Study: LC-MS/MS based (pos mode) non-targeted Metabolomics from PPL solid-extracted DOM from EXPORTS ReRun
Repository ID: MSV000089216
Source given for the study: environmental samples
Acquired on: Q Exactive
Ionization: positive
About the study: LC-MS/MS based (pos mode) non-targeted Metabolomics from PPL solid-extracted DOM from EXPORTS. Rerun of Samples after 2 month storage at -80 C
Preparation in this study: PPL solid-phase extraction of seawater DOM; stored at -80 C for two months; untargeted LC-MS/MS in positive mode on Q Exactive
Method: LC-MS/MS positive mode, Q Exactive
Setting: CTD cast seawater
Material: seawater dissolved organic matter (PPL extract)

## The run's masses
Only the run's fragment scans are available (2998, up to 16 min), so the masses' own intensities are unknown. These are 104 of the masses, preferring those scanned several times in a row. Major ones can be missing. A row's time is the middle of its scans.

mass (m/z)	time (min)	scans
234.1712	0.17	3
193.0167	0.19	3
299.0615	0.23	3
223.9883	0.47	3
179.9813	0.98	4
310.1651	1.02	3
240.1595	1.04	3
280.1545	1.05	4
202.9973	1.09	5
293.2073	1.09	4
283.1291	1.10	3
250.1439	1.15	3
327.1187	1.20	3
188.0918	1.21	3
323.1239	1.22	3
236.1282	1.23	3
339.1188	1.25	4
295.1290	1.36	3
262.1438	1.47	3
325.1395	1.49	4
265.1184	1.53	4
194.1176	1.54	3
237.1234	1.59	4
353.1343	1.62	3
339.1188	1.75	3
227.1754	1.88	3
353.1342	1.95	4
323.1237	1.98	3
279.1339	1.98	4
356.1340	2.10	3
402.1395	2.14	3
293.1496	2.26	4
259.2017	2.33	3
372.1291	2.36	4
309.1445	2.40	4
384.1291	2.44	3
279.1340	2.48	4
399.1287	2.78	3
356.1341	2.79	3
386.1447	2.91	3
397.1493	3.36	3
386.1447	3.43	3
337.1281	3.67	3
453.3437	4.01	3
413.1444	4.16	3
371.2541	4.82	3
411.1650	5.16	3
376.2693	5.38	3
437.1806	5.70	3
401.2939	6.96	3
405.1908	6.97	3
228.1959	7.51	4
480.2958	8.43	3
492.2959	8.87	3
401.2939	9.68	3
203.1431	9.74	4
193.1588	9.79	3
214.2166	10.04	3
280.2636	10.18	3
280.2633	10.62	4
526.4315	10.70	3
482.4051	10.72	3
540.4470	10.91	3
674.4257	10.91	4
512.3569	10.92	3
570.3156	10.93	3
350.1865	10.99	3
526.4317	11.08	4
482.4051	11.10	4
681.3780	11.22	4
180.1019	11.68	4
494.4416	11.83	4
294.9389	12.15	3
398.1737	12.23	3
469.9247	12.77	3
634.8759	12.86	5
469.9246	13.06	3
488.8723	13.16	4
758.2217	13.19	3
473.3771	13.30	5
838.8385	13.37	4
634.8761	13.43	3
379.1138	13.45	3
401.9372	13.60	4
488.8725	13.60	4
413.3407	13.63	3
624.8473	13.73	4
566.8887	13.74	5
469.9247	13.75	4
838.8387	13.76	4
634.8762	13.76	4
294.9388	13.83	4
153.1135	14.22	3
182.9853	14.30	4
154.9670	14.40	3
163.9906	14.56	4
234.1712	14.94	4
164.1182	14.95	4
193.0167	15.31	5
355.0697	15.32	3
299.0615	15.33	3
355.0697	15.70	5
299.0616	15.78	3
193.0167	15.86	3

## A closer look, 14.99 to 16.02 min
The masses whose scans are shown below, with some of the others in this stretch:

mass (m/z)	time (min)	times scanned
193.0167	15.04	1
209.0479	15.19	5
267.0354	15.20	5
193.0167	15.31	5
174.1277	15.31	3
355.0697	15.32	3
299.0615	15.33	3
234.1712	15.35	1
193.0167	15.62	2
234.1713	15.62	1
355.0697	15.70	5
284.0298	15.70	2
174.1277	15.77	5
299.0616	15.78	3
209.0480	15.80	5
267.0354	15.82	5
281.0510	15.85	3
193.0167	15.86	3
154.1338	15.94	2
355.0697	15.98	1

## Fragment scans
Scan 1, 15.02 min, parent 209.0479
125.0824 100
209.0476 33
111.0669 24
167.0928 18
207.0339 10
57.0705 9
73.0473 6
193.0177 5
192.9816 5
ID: By mass alone: 111.0669 C4H7N4+, 57.0705 C4H9+. No confident formula. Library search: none.

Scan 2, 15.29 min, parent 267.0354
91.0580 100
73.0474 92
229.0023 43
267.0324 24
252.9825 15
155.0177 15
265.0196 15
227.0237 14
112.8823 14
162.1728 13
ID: Probably not a sample metabolite as such: iron adduct ion, FeC8H19O4S+. A better scan would help confirm this.

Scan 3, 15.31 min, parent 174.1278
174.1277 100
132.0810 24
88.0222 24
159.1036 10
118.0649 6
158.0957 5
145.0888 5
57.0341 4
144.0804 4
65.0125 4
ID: Precursor loses C3H6 to 132.0810, C4H8 to 118.0649. The ion is C12H16N+. A better scan would help confirm this.

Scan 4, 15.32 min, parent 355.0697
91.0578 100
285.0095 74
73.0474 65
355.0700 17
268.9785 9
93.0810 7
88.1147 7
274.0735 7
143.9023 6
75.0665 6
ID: Reads as siloxane background ion.

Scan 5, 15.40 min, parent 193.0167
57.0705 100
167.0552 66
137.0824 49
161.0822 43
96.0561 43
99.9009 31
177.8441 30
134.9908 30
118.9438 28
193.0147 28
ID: Reads as siloxane background ion. A better scan would help confirm this.

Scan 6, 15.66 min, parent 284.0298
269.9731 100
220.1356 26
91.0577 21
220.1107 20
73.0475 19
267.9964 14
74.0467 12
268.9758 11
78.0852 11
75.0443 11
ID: Reads as inorganic or metal-containing ion. A better scan would help confirm this.

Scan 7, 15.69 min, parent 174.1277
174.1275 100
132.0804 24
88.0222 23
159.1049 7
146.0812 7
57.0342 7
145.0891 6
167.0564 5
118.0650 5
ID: Precursor loses C3H6 to 132.0804, C4H8 to 118.0650. [M+H]+ of C12H15N; best candidate, uncertain: 2,2,4-Trimethyl-1,2-dihydroquinoline, CC1=CC(C)(C)Nc2ccccc21.

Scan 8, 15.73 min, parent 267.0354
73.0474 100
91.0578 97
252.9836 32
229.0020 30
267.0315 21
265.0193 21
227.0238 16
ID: Probably not a sample metabolite as such: iron adduct ion, FeC8H19O4S+. A better scan would help confirm this.

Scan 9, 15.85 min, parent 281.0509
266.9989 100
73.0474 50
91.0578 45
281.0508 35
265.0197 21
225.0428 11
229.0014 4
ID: Reads as siloxane background ion.

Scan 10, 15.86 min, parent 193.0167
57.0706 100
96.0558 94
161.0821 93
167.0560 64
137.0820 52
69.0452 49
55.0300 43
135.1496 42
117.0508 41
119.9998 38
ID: Probably not a sample metabolite as such: magnesium adduct ion, MgC8H9O2S+. A better scan would help confirm this.

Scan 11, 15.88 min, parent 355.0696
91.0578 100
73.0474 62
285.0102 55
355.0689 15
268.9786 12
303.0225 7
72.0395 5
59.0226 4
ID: Reads as siloxane background ion.

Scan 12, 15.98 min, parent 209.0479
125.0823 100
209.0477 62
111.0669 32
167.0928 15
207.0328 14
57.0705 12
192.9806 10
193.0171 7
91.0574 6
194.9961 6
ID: By mass alone: 111.0669 C4H7N4+, 57.0705 C4H9+. No confident formula. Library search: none.

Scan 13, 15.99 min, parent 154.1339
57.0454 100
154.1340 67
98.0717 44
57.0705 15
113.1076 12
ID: Precursor loses C4H8 to 98.0717. C8H16N3+; most likely C8H15N3 as [M+H]+. No structure assigned.

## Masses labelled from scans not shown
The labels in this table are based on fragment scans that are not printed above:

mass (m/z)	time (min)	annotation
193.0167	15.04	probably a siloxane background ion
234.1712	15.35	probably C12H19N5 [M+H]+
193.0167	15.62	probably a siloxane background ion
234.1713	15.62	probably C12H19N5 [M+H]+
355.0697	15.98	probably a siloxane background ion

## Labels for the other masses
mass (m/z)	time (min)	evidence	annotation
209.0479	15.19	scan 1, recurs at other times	no label (perhaps background, or a peak's tail)
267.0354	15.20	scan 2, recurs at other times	probably an iron adduct ion (perhaps background, or a peak's tail)
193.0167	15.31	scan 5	probably a siloxane background ion
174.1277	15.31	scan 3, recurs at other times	probably C12H16N+ (perhaps background, or a peak's tail)
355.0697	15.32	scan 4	probably a siloxane background ion
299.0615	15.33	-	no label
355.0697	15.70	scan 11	probably a siloxane background ion
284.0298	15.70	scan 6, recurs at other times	probably an inorganic or metal-containing ion (perhaps background, or a peak's tail)
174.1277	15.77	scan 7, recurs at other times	tentatively 2,2,4-Trimethyl-1,2-dihydroquinoline, C12H15N [M+H]+, usually a lab contaminant (perhaps background, or a peak's tail)
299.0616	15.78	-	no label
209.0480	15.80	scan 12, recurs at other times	no label (perhaps background, or a peak's tail)
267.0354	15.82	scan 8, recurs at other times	probably an iron adduct ion (perhaps background, or a peak's tail)
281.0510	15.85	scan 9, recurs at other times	probably a siloxane background ion (perhaps background, or a peak's tail)
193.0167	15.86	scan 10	probably a magnesium adduct ion
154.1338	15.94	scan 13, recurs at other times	probably C8H15N3 [M+H]+ (perhaps background, or a peak's tail)